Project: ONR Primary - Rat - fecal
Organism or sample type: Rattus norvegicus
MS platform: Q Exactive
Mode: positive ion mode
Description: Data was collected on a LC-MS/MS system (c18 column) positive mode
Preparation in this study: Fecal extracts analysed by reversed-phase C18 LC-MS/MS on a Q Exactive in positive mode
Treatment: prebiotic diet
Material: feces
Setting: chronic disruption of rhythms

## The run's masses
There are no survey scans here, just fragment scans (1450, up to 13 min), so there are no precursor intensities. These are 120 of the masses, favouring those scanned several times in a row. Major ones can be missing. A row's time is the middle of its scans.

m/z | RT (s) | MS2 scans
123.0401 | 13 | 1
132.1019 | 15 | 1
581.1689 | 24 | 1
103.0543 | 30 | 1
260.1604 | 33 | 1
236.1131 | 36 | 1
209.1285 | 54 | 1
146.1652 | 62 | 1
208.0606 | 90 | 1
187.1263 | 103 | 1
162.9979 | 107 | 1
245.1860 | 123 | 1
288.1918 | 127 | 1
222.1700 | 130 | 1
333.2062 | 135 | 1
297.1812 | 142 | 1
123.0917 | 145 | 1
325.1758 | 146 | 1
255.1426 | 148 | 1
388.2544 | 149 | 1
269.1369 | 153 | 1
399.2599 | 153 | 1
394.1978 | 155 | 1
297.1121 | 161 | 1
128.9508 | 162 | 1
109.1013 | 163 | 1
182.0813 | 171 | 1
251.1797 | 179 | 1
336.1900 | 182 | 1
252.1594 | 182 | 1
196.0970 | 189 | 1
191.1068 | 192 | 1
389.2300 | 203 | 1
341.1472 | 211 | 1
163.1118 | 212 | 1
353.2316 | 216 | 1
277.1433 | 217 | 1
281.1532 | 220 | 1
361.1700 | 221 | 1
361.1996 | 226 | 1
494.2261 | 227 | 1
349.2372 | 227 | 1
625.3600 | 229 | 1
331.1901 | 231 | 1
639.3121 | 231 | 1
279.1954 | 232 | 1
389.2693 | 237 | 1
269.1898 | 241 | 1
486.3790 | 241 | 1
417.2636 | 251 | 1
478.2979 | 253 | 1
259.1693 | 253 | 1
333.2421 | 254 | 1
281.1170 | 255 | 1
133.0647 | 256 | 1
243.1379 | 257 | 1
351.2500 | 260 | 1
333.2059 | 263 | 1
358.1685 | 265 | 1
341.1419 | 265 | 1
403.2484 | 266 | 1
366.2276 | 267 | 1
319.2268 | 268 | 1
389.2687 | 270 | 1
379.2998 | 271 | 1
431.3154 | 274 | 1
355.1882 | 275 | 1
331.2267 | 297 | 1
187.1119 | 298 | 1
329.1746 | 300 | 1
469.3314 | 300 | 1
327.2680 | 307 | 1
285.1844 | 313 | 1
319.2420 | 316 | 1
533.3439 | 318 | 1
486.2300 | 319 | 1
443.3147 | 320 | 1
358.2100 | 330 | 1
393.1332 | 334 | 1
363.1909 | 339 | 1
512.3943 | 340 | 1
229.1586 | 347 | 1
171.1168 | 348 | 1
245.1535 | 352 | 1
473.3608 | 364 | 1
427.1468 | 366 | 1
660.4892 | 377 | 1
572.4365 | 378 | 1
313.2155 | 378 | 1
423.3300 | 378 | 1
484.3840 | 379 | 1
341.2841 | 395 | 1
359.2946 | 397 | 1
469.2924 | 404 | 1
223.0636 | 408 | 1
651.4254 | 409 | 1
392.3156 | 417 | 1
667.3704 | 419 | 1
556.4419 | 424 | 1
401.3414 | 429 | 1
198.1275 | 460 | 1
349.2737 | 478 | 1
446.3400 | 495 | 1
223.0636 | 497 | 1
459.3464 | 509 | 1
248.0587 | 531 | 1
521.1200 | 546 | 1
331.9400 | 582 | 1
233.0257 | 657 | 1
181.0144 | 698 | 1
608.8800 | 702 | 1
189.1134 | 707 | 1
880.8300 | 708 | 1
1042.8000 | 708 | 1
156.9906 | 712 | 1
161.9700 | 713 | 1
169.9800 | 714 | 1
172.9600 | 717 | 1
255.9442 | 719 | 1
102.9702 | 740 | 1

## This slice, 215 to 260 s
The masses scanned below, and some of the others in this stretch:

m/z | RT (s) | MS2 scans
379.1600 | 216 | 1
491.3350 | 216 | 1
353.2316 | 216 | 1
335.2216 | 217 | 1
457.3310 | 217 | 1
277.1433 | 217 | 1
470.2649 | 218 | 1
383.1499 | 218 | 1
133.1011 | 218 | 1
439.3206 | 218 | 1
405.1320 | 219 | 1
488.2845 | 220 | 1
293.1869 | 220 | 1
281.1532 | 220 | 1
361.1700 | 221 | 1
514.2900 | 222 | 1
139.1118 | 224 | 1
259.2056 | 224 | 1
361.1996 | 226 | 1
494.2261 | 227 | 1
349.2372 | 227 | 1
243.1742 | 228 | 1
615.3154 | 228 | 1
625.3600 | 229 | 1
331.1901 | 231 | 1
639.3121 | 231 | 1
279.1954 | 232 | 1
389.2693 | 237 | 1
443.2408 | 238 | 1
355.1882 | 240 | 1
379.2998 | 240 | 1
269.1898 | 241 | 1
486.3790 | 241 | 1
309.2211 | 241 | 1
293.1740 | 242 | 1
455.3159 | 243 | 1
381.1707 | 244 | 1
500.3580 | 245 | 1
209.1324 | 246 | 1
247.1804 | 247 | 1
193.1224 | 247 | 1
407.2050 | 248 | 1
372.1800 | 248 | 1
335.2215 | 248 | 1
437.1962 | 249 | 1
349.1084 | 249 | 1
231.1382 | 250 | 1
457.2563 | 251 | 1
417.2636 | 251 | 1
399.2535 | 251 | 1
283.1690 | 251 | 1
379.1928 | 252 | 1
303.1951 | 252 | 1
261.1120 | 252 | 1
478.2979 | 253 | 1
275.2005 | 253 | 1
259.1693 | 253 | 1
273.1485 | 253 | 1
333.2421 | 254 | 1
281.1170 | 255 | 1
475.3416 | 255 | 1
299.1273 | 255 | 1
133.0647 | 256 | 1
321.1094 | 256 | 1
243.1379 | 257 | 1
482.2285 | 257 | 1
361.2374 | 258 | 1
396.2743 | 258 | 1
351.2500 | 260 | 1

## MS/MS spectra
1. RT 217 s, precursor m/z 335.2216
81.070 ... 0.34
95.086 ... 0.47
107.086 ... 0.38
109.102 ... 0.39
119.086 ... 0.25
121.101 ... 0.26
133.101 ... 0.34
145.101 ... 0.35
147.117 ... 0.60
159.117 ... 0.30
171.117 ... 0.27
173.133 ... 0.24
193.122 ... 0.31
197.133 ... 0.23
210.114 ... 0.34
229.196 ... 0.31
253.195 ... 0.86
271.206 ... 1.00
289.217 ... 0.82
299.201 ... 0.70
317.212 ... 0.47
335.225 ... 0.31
Ion C20H31O4+, likely [M+H]+ of C20H30O4; structure open.
Peak formulas, by exact mass: 335.225: precursor | 317.212: C20H29O3+ loss of H2O | 299.201: C20H27O2+ loss of 2 H2O | 289.217: C19H29O2+ loss of CH2O2 | 271.206: C19H27O+ loss of CH2O2 + H2O | 253.195: C19H25+ | 229.196: C17H25+ | 193.122: C12H17O2+ | 173.133: C13H17+ | 171.117: C13H15+ | 159.117: C12H15+ | 147.117: C11H15+ | 145.101: C11H13+ | 133.101: C10H13+ | 121.101: C9H13+ | 119.086: C9H11+ | 109.102: C8H13+ | 107.086: C8H11+ | 95.086: C7H11+ | 81.070: C6H9+
Ranked candidates for C20H30O4 [M+H]+: Agathic acid, C=C1CCC2C(C)(C(=O)O)CCCC2(C)C1CCC(C)=CC(=O)O (0.17) | C=CC1(C)CC(O)C2(CCC3C(C)(C(=O)O)CCCC3(C)C2=O)C1 (0.11) | CC1(C(=O)O)CCCC2(C)C3CCC4CC3(CCC12)CC4C(=O)O (0.07) | other (0.65)

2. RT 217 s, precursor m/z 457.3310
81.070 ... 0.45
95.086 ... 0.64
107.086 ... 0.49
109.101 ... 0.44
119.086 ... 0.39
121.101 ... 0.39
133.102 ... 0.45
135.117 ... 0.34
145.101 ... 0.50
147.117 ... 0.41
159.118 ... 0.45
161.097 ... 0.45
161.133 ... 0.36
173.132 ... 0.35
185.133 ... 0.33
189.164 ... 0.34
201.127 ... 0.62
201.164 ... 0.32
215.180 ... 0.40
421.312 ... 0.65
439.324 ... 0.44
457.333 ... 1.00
Ion formula C29H45O4+; adduct and structure open.
Peak formulas, by exact mass: 457.333: precursor | 421.312: C29H41O2+ loss of 2 H2O | 215.180: C16H23+ | 201.164: C15H21+ | 201.127: C14H17O+ | 189.164: C14H21+ | 185.133: C14H17+ | 173.132: C13H17+ | 161.133: C12H17+ | 161.097: C11H13O+ | 159.118: C12H15+ | 147.117: C11H15+ | 145.101: C11H13+ | 135.117: C10H15+ | 133.102: C10H13+ | 121.101: C9H13+ | 119.086: C9H11+ | 109.101: C8H13+ | 107.086: C8H11+ | 95.086: C7H11+ | 81.070: C6H9+

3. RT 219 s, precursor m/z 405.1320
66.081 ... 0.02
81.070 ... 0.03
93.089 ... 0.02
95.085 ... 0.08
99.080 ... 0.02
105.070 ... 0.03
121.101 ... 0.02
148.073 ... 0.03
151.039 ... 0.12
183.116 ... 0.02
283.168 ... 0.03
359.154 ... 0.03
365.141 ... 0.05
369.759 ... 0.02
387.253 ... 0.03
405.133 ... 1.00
By mass alone: 121.101 C9H13+, 105.070 C8H9+, 95.085 C7H11+, 81.070 C6H9+.

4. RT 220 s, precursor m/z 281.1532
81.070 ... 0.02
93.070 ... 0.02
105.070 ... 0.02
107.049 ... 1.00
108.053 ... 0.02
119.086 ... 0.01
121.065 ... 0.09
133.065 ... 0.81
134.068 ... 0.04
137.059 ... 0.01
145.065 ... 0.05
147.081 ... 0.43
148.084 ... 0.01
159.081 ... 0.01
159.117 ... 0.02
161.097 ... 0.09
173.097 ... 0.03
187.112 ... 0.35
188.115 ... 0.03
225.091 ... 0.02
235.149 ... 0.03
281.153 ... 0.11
Ion formula C19H21O2+; adduct and structure open.
Peak formulas, by exact mass: 281.153: precursor | 187.112: C13H15O+ loss of C6H6O | 161.097: C11H13O+ | 147.081: C10H11O+ | 145.065: C10H9O+ | 133.065: C9H9O+ | 121.065: C8H9O+ | 107.049: C7H7O+

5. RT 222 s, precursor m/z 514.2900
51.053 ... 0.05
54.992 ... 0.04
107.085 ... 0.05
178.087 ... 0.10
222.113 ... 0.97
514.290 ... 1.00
Formula candidates: C24H46NNaO7P+ 0.18.

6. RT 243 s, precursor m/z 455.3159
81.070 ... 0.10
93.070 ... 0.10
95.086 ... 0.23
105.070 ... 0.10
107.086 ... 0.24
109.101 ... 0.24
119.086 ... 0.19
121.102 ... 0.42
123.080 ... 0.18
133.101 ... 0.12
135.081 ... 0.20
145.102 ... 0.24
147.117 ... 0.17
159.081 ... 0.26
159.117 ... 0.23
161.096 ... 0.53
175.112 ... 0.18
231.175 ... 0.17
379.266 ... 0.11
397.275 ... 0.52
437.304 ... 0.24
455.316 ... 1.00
Ion formula C29H43O4+; adduct and structure open.
Peak formulas, by exact mass: 455.316: precursor | 437.304: C29H41O3+ loss of H2O | 397.275: C26H37O3+ loss of C3H6O | 231.175: C16H23O+ | 175.112: C12H15O+ | 161.096: C11H13O+ | 159.117: C12H15+ | 159.081: C11H11O+ | 147.117: C11H15+ | 145.102: C11H13+ | 135.081: C9H11O+ | 133.101: C10H13+ | 123.080: C8H11O+ | 121.102: C9H13+ | 119.086: C9H11+ | 109.101: C8H13+ | 107.086: C8H11+ | 105.070: C8H9+ | 95.086: C7H11+ | 93.070: C7H9+ | 81.070: C6H9+

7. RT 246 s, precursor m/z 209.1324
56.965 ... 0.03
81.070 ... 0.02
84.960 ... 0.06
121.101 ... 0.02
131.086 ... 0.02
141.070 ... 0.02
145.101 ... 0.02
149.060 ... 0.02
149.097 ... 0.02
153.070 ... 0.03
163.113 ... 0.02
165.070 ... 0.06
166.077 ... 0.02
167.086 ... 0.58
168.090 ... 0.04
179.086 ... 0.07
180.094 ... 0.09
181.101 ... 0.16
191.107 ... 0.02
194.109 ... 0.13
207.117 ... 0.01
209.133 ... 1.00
Ion formula C16H17+; adduct and structure open.
Peak formulas, by exact mass: 209.133: precursor | 194.109: C15H14+• | 181.101: C14H13+ loss of C2H4 | 180.094: C14H12+• | 179.086: C14H11+ loss of C2H6 | 167.086: C13H11+ loss of C3H6 | 165.070: C13H9+ loss of C3H8 | 153.070: C12H9+ loss of C4H8 | 131.086: C10H11+ loss of C6H6

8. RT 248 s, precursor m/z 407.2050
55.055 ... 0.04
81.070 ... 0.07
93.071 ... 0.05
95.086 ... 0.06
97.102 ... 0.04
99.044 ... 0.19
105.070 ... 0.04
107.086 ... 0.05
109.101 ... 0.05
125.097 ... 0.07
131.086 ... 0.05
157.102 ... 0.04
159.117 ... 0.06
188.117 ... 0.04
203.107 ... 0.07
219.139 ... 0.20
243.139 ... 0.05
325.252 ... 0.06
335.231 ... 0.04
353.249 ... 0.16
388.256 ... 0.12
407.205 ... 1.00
Best ion formula, uncertain: C18H35N2O4S2+. A better scan would help confirm this.
Peak formulas, by exact mass: 407.205: precursor | 219.139: C14H19O2+ | 203.107: C13H15O2+ | 159.117: C12H15+ | 157.102: C12H13+ | 131.086: C10H11+ | 125.097: C8H13O+ | 109.101: C8H13+ | 107.086: C8H11+ | 105.070: C8H9+ | 99.044: C5H7O2+ | 97.102: C7H13+ | 95.086: C7H11+ | 93.071: C7H9+ | 81.070: C6H9+ | 55.055: C4H7+

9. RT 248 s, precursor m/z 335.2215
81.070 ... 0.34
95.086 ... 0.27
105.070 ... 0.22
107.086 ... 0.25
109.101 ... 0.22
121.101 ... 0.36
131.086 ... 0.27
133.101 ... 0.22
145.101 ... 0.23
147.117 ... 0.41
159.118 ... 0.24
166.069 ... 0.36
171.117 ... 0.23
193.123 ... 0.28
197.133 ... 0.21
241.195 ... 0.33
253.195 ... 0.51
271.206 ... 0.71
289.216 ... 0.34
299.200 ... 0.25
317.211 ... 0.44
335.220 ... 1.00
Ion formula C20H31O4+; adduct and structure open.
Peak formulas, by exact mass: 335.220: precursor | 317.211: C20H29O3+ loss of H2O | 299.200: C20H27O2+ loss of 2 H2O | 289.216: C19H29O2+ loss of CH2O2 | 271.206: C19H27O+ loss of CH2O2 + H2O | 253.195: C19H25+ | 241.195: C18H25+ loss of C2H6O4 | 193.123: C12H17O2+ | 171.117: C13H15+ | 159.118: C12H15+ | 147.117: C11H15+ | 145.101: C11H13+ | 133.101: C10H13+ | 131.086: C10H11+ | 121.101: C9H13+ | 109.101: C8H13+ | 107.086: C8H11+ | 105.070: C8H9+ | 95.086: C7H11+ | 81.070: C6H9+
Ranked candidates for C20H30O4 [M+H]+: CC1(C(=O)O)CCCC2(C)C3=CCC4CC3(CCC12)CC4(O)CO (0.06) | CC1(C(=O)O)CCCC2(C)C3CCC4CC3(CCC12)CC4C(=O)O (0.04) | other (0.90)

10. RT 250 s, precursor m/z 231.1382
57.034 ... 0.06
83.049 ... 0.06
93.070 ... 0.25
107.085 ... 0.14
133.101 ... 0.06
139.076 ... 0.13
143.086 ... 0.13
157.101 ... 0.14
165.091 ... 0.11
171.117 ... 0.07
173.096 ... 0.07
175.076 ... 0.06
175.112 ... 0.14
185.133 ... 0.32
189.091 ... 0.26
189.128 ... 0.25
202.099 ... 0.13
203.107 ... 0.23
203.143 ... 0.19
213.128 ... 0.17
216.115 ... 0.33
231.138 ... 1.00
Ion formula C15H19O2+; adduct and structure open.
Peak formulas, by exact mass: 231.138: precursor | 216.115: C14H16O2+• | 213.128: C15H17O+ loss of H2O | 203.143: C14H19O+ loss of CO | 203.107: C13H15O2+ loss of C2H4 | 202.099: C13H14O2+• | 189.128: C13H17O+ loss of C2H2O | 189.091: C12H13O2+ loss of C3H6 | 185.133: C14H17+ loss of CH2O2 | 175.112: C12H15O+ loss of C3H4O | 175.076: C11H11O2+ loss of C4H8 | 173.096: C12H13O+ loss of C3H6O | 171.117: C13H15+ loss of C2H4O2 | 165.091: C10H13O2+ loss of C5H6 | 157.101: C12H13+ loss of C3H6O2 | 143.086: C11H11+ loss of C4H8O2 | 139.076: C8H11O2+ loss of C7H8 | 133.101: C10H13+ loss of C5H6O2 | 107.085: C8H11+ | 93.070: C7H9+ | 83.049: C5H7O+ | 57.034: C3H5O+

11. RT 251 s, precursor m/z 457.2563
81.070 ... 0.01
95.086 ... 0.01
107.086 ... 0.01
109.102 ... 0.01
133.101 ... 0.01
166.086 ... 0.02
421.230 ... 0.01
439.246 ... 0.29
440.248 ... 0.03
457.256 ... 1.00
Ion C25H38NaO6+, likely [M+Na]+ of C25H38O6; structure open. Likely class: Prenol lipids.
Peak formulas, by exact mass: 457.256: precursor | 439.246: C25H36NaO5+ loss of H2O

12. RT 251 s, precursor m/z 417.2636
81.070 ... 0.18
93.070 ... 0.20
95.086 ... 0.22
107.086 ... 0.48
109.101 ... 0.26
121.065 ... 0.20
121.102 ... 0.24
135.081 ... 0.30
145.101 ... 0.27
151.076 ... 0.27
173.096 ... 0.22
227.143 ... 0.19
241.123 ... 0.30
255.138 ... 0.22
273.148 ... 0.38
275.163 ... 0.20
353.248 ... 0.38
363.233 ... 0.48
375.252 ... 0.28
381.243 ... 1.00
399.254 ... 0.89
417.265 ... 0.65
Ion formula C25H37O5+; adduct and structure open.
Peak formulas, by exact mass: 417.265: precursor | 399.254: C25H35O4+ loss of H2O | 381.243: C25H33O3+ loss of 2 H2O | 375.252: C23H35O4+ loss of C2H2O | 363.233: C25H31O2+ loss of 3 H2O | 353.248: C24H33O2+ loss of CH2O2 + H2O | 273.148: C17H21O3+ | 255.138: C17H19O2+ | 241.123: C16H17O2+ | 227.143: C16H19O+ | 173.096: C12H13O+ | 151.076: C9H11O2+ | 145.101: C11H13+ | 135.081: C9H11O+ | 121.102: C9H13+ | 121.065: C8H9O+ | 109.101: C8H13+ | 107.086: C8H11+ | 95.086: C7H11+ | 93.070: C7H9+ | 81.070: C6H9+

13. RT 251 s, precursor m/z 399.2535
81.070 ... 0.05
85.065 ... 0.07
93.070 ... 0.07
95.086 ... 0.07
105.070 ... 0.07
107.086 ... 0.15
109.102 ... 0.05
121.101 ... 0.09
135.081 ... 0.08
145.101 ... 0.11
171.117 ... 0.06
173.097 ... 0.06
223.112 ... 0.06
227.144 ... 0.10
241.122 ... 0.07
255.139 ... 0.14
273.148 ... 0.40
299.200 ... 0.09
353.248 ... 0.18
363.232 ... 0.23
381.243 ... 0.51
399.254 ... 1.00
Ion formula C25H35O4+; adduct and structure open. Likely class: Prenol lipids.
Peak formulas, by exact mass: 399.254: precursor | 381.243: C25H33O3+ loss of H2O | 363.232: C25H31O2+ loss of 2 H2O | 353.248: C24H33O2+ loss of CH2O2 | 299.200: C20H27O2+ | 273.148: C17H21O3+ | 255.139: C17H19O2+ | 241.122: C16H17O2+ | 227.144: C16H19O+ | 223.112: C16H15O+ | 173.097: C12H13O+ | 171.117: C13H15+ | 145.101: C11H13+ | 135.081: C9H11O+ | 121.101: C9H13+ | 109.102: C8H13+ | 107.086: C8H11+ | 105.070: C8H9+ | 95.086: C7H11+ | 93.070: C7H9+ | 85.065: C5H9O+ | 81.070: C6H9+

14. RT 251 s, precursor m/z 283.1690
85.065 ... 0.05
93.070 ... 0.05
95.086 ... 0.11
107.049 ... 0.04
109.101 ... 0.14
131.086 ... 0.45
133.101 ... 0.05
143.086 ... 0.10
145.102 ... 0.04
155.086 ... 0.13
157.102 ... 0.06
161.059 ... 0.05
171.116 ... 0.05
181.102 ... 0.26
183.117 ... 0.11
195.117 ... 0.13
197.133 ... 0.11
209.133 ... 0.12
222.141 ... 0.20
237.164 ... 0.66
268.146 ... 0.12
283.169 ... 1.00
Ion formula C19H23O2+; adduct and structure open.
Peak formulas, by exact mass: 283.169: precursor | 268.146: C18H20O2+• | 237.164: C18H21+ loss of CH2O2 | 222.141: C17H18+• | 209.133: C16H17+ loss of C3H6O2 | 197.133: C15H17+ loss of C4H6O2 | 195.117: C15H15+ loss of C4H8O2 | 183.117: C14H15+ | 181.102: C14H13+ | 171.116: C13H15+ | 161.059: C10H9O2+ | 157.102: C12H13+ | 155.086: C12H11+ | 145.102: C11H13+ | 143.086: C11H11+ | 133.101: C10H13+ | 131.086: C10H11+ | 109.101: C8H13+ | 107.049: C7H7O+ | 95.086: C7H11+ | 93.070: C7H9+ | 85.065: C5H9O+

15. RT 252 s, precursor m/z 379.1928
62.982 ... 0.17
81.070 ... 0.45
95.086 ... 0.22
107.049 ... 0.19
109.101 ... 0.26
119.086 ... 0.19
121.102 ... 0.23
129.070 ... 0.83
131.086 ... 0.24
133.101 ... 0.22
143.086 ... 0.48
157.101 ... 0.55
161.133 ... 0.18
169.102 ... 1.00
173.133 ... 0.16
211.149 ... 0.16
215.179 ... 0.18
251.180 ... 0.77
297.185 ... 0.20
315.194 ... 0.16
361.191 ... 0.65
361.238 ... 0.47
Formula candidates: C21H31O4S+ 0.21. By mass alone: 173.133 C13H17+, 169.102 C13H13+, 161.133 C12H17+, 157.101 C12H13+, 143.086 C11H11+, 133.101 C10H13+, 131.086 C10H11+, 129.070 C10H9+, 121.102 C9H13+, 119.086 C9H11+, 109.101 C8H13+, 107.049 C7H7O+, 95.086 C7H11+, 81.070 C6H9+.

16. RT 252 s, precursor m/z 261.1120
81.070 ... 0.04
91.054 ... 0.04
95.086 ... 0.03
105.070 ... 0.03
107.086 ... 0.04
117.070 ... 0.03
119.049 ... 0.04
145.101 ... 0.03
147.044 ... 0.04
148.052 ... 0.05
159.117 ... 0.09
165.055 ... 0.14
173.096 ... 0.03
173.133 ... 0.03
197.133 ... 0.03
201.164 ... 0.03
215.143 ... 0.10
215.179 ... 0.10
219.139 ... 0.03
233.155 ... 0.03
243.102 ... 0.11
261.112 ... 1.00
Ion formula C15H17O4+; adduct and structure open.
Peak formulas, by exact mass: 261.112: precursor | 243.102: C15H15O3+ loss of H2O | 173.133: C13H17+ loss of C2O4 | 173.096: C12H13O+ loss of C3H4O3 | 165.055: C9H9O3+ loss of C6H8O | 159.117: C12H15+ | 148.052: C9H8O2+• | 147.044: C9H7O2+ | 145.101: C11H13+ | 119.049: C8H7O+ | 117.070: C9H9+ | 107.086: C8H11+ | 105.070: C8H9+ | 95.086: C7H11+ | 91.054: C7H7+ | 81.070: C6H9+

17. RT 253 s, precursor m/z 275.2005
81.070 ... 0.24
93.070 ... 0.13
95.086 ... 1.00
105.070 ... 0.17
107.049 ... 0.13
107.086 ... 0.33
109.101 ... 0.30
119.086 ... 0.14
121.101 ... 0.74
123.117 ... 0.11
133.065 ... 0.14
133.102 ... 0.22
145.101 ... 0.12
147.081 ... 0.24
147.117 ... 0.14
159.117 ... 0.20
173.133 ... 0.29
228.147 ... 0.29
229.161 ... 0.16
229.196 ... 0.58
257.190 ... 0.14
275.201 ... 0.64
Ion formula C18H27O2+; adduct and structure open.
Peak formulas, by exact mass: 275.201: precursor | 257.190: C18H25O+ loss of H2O | 229.196: C17H25+ loss of CH2O2 | 173.133: C13H17+ | 159.117: C12H15+ | 147.117: C11H15+ | 147.081: C10H11O+ | 145.101: C11H13+ | 133.102: C10H13+ | 133.065: C9H9O+ | 123.117: C9H15+ | 121.101: C9H13+ | 119.086: C9H11+ | 109.101: C8H13+ | 107.086: C8H11+ | 107.049: C7H7O+ | 105.070: C8H9+ | 95.086: C7H11+ | 93.070: C7H9+ | 81.070: C6H9+

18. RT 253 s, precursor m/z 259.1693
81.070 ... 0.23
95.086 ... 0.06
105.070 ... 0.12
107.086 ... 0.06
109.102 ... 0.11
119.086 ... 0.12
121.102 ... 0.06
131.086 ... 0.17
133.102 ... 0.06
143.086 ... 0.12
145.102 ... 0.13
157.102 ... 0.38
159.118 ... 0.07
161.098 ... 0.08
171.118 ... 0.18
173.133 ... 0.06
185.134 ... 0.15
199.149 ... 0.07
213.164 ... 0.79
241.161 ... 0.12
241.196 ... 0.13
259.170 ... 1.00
Ion formula C17H23O2+; adduct and structure open.
Peak formulas, by exact mass: 259.170: precursor | 213.164: C16H21+ loss of CH2O2 | 199.149: C15H19+ loss of C2H4O2 | 173.133: C13H17+ loss of C4H6O2 | 171.118: C13H15+ loss of C4H8O2 | 159.118: C12H15+ | 157.102: C12H13+ | 145.102: C11H13+ | 143.086: C11H11+ | 133.102: C10H13+ | 131.086: C10H11+ | 121.102: C9H13+ | 119.086: C9H11+ | 109.102: C8H13+ | 107.086: C8H11+ | 105.070: C8H9+ | 95.086: C7H11+ | 81.070: C6H9+

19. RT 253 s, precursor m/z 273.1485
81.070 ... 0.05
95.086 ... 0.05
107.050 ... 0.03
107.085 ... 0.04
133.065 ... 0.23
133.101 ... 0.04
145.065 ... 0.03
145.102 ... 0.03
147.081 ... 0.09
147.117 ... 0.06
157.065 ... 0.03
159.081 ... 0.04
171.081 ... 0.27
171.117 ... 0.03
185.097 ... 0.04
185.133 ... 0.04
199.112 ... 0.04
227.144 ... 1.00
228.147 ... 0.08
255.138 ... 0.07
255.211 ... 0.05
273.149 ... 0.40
Ion formula C17H21O3+; adduct and structure open.
Peak formulas, by exact mass: 273.149: precursor | 255.138: C17H19O2+ loss of H2O | 227.144: C16H19O+ loss of CH2O2 | 185.097: C13H13O+ loss of C4H8O2 | 171.081: C12H11O+ | 147.117: C11H15+ | 147.081: C10H11O+ | 133.065: C9H9O+ | 107.085: C8H11+ | 95.086: C7H11+ | 81.070: C6H9+

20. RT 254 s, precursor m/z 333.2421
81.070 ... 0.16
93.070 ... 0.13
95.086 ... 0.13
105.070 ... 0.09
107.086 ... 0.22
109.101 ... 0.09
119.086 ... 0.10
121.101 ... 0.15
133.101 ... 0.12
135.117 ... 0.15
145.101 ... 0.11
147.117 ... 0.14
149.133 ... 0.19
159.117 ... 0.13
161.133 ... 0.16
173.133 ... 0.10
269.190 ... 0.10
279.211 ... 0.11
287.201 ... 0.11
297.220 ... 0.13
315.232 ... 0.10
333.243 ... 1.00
Ion C21H33O3+, likely [M+H]+ of C21H32O3; structure open. Likely class: Steroids and steroid derivatives.
Peak formulas, by exact mass: 333.243: precursor | 315.232: C21H31O2+ loss of H2O | 297.220: C21H29O+ loss of 2 H2O | 287.201: C19H27O2+ loss of C2H6O | 279.211: C21H27+ loss of 3 H2O | 269.190: C19H25O+ | 173.133: C13H17+ | 161.133: C12H17+ | 159.117: C12H15+ | 149.133: C11H17+ | 147.117: C11H15+ | 145.101: C11H13+ | 135.117: C10H15+ | 133.101: C10H13+ | 121.101: C9H13+ | 119.086: C9H11+ | 109.101: C8H13+ | 107.086: C8H11+ | 105.070: C8H9+ | 95.086: C7H11+ | 93.070: C7H9+ | 81.070: C6H9+
Ranked candidates for C21H32O3 [M+H]+: CC12CCC3C(CCC4CC(O)CCC43C)C1CC=C2C(=O)CO (in silico) (0.10) | Alfaxalone, CC(=O)C1CCC2C3CCC4CC(O)CCC4(C)C3C(=O)CC12C (0.07) | CC(=O)C1=CC(O)C2C3CCC4CC(O)CCC4(C)C3CCC12C (0.06) | CC(=O)C1CC2C3CCC4CC(O)CCC4(C)C3CCC2(C)C1=O (0.04) | CC(=O)C12OC1CC1C3CCC4CC(O)CCC4(C)C3CCC12C (0.03) | other (0.70)

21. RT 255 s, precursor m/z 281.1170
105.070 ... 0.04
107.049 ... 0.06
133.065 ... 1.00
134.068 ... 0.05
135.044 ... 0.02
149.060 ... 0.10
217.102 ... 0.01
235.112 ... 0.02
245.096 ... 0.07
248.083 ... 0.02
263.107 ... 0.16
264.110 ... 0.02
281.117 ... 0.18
Ion formula C18H17O3+; adduct and structure open. Likely class: Furanoid lignans.
Peak formulas, by exact mass: 281.117: precursor | 263.107: C18H15O2+ loss of H2O | 245.096: C18H13O+ loss of 2 H2O | 149.060: C9H9O2+ | 133.065: C9H9O+ | 107.049: C7H7O+

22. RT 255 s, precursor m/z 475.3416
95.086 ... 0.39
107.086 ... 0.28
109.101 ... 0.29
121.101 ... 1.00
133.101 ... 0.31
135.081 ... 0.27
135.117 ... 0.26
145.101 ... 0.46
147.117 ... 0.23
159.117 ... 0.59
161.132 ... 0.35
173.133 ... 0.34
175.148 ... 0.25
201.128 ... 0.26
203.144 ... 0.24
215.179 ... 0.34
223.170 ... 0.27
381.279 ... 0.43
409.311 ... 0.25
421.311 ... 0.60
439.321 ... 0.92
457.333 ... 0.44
Ion formula C29H47O5+; adduct and structure open.
Peak formulas, by exact mass: 457.333: C29H45O4+ loss of H2O | 439.321: C29H43O3+ loss of 2 H2O | 421.311: C29H41O2+ loss of 3 H2O | 409.311: C28H41O2+ | 381.279: C26H37O2+ | 223.170: C14H23O2+ | 215.179: C16H23+ | 203.144: C14H19O+ | 201.128: C14H17O+ | 175.148: C13H19+ | 173.133: C13H17+ | 161.132: C12H17+ | 159.117: C12H15+ | 147.117: C11H15+ | 145.101: C11H13+ | 135.117: C10H15+ | 135.081: C9H11O+ | 133.101: C10H13+ | 121.101: C9H13+ | 109.101: C8H13+ | 107.086: C8H11+ | 95.086: C7H11+

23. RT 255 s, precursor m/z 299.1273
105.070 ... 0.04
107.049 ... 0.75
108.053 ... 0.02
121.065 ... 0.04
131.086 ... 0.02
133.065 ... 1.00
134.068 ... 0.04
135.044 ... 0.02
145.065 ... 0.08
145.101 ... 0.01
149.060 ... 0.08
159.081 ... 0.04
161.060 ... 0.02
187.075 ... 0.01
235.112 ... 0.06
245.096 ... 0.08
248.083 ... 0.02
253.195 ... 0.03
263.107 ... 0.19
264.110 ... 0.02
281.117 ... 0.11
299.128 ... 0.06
[M+H]+, C18H18O4, O=C1OCC(Cc2cccc(O)c2)C1Cc1cccc(O)c1, Enterolactone [level 2]. Belongs to Lignans, neolignans and related compounds > Furanoid lignans.
Peak formulas, by exact mass: 299.128: precursor | 281.117: C18H17O3+ loss of H2O | 263.107: C18H15O2+ loss of 2 H2O | 245.096: C18H13O+ loss of 3 H2O | 235.112: C17H15O+ loss of CH2O2 + H2O | 187.075: C12H11O2+ | 161.060: C10H9O2+ | 159.081: C11H11O+ | 149.060: C9H9O2+ | 145.065: C10H9O+ | 135.044: C8H7O2+ | 133.065: C9H9O+ | 121.065: C8H9O+ | 107.049: C7H7O+ (piece *Cc1cccc(O)c1) | 105.070: C8H9+

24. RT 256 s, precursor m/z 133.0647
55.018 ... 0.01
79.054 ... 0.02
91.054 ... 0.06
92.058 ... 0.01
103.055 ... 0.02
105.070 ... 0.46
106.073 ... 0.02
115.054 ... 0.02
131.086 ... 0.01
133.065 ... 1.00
Ion formula C9H9O+; adduct and structure open.
Peak formulas, by exact mass: 133.065: precursor | 105.070: C8H9+ loss of CO | 91.054: C7H7+ loss of C2H2O | 79.054: C6H7+ loss of C3H2O

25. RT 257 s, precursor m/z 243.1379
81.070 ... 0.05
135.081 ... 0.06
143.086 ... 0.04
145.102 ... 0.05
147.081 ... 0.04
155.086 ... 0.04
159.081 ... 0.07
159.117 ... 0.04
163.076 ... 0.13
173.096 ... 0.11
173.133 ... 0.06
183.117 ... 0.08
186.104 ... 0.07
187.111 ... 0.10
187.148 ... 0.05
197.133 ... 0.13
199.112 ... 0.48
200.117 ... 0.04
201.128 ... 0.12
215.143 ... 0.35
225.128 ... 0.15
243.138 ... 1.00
Ion formula C16H19O2+; adduct and structure open. Possibly formed in the source.
Peak formulas, by exact mass: 243.138: precursor | 225.128: C16H17O+ loss of H2O | 215.143: C15H19O+ loss of CO | 201.128: C14H17O+ loss of C2H2O | 199.112: C14H15O+ loss of C2H4O | 197.133: C15H17+ loss of CH2O2 | 187.148: C14H19+ loss of C2O2 | 187.111: C13H15O+ loss of C3H4O | 186.104: C13H14O+• | 183.117: C14H15+ loss of C2H4O2 | 173.133: C13H17+ loss of C3H2O2 | 173.096: C12H13O+ loss of C4H6O | 163.076: C10H11O2+ loss of C6H8 | 159.117: C12H15+ loss of C4H4O2 | 159.081: C11H11O+ loss of C5H8O | 155.086: C12H11+ loss of C4H8O2 | 147.081: C10H11O+ loss of C6H8O | 145.102: C11H13+ loss of C5H6O2 | 143.086: C11H11+ | 135.081: C9H11O+ | 81.070: C6H9+

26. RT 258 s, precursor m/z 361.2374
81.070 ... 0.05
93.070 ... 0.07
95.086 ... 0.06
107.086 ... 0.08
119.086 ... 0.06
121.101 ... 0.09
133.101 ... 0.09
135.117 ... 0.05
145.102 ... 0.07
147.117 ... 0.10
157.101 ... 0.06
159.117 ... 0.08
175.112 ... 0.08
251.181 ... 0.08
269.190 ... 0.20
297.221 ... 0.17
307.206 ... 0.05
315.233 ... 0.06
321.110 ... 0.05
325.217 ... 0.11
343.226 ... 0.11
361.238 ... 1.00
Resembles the [M+H-H2O]+ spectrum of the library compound (CC1(C(=O)O)CCCC2(C)C1CCC13CC(CCC21)C1(CO)OC31, m/z 317.2111); the precursor differs by +C2H4O. Ion formula C22H33O4+. Treat the relationship as a lead only.
Peak formulas, by exact mass: 361.238: precursor | 343.226: C22H31O3+ loss of H2O | 325.217: C22H29O2+ loss of 2 H2O | 315.233: C21H31O2+ loss of CH2O2 | 297.221: C21H29O+ loss of CH2O2 + H2O | 269.190: C19H25O+ loss of C3H8O3 | 175.112: C12H15O+ | 159.117: C12H15+ | 157.101: C12H13+ | 147.117: C11H15+ | 145.102: C11H13+ | 135.117: C10H15+ | 133.101: C10H13+ | 121.101: C9H13+ | 119.086: C9H11+ | 107.086: C8H11+ | 95.086: C7H11+ | 93.070: C7H9+ | 81.070: C6H9+

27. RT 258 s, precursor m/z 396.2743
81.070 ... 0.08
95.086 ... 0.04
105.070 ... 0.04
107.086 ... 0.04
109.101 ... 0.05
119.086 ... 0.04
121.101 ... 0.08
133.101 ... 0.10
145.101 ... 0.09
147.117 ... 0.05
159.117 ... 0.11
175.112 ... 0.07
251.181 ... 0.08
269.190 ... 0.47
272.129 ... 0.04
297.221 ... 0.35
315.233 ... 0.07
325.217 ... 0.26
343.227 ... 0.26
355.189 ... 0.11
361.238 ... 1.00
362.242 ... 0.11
Ion C22H38NO5+, likely [M+NH4]+ of C22H34O5; structure open. Likely class: Steroids and steroid derivatives.
Peak formulas, by exact mass: 361.238: C22H33O4+ loss of H2O + NH3 | 343.227: C22H31O3+ loss of 2 H2O + NH3 | 325.217: C22H29O2+ | 315.233: C21H31O2+ | 297.221: C21H29O+ | 269.190: C19H25O+ | 175.112: C12H15O+ | 159.117: C12H15+ | 147.117: C11H15+ | 145.101: C11H13+ | 133.101: C10H13+ | 121.101: C9H13+ | 119.086: C9H11+ | 109.101: C8H13+ | 107.086: C8H11+ | 105.070: C8H9+ | 81.070: C6H9+

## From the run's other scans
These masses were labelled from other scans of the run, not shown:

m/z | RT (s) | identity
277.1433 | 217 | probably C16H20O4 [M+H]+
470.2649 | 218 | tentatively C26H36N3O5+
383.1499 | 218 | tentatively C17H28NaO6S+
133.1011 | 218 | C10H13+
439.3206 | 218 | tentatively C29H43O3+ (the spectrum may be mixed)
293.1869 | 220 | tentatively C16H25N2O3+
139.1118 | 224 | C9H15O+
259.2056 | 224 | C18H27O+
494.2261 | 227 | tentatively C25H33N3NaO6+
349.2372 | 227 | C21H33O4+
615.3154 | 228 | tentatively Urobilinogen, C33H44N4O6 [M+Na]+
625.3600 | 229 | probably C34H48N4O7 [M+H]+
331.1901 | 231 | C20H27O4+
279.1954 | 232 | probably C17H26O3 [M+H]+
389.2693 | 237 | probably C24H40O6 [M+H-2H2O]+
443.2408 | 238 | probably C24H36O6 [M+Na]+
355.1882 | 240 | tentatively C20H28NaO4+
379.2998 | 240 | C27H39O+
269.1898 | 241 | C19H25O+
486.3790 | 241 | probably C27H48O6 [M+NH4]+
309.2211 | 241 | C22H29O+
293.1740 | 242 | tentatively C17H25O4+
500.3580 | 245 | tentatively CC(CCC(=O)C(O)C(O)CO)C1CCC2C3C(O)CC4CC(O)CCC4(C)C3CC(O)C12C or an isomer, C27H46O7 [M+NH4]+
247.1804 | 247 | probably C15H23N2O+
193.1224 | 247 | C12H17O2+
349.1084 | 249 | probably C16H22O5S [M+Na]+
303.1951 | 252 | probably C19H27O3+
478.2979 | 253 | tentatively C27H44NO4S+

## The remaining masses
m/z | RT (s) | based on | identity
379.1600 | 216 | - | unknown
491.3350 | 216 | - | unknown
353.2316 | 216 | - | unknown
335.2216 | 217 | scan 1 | probably C20H30O4 [M+H]+
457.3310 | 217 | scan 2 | C29H45O4+
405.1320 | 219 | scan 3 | unknown
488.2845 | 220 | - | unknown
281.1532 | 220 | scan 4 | C19H21O2+
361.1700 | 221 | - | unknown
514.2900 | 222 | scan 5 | unknown
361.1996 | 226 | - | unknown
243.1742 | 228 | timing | probably [M+H-2H2O]+ of the molecule that gives 279.1954 (C17H26O3)
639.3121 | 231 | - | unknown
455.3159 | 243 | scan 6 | C29H43O4+
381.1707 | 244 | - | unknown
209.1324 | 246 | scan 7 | C16H17+
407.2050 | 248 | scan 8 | tentatively C18H35N2O4S2+
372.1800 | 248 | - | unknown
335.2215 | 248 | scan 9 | C20H31O4+
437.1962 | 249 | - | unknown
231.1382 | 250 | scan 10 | C15H19O2+
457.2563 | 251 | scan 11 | probably C25H38O6 [M+Na]+
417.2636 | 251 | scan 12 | C25H37O5+
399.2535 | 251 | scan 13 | C25H35O4+
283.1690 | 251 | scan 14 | C19H23O2+
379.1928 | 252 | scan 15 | unknown
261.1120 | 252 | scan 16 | C15H17O4+
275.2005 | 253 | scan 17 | C18H27O2+
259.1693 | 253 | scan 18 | C17H23O2+
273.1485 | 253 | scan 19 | C17H21O3+
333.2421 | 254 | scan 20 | probably C21H32O3 [M+H]+
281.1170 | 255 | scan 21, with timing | probably [M+H-H2O]+ of the molecule that gives 299.1273 (putatively Enterolactone)
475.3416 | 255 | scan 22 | C29H47O5+
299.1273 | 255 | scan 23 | putatively Enterolactone, C18H18O4 [M+H]+
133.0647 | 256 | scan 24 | C9H9O+
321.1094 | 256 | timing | probably [M+Na]+ of the molecule that gives 299.1273 (putatively Enterolactone)
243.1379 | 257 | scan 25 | C16H19O2+
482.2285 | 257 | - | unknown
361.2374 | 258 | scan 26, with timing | probably [M+H-H2O]+ of the molecule that gives 396.2743 (C22H34O5)
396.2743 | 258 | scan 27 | probably C22H34O5 [M+NH4]+
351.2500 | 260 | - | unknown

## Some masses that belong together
- At 232 s, 2 masses probably come from one molecule, C17H26O3: 279.1954 [M+H]+ and 243.1742 [M+H-2H2O]+.
- At 255 s, 3 masses probably come from one molecule, putatively Enterolactone (C18H18O4): 299.1273 [M+H]+, 321.1094 [M+Na]+ and 281.1170 [M+H-H2O]+.
- At 258 s, 2 masses probably come from one molecule, C22H34O5: 396.2743 [M+NH4]+ and 361.2374 [M+H-H2O]+.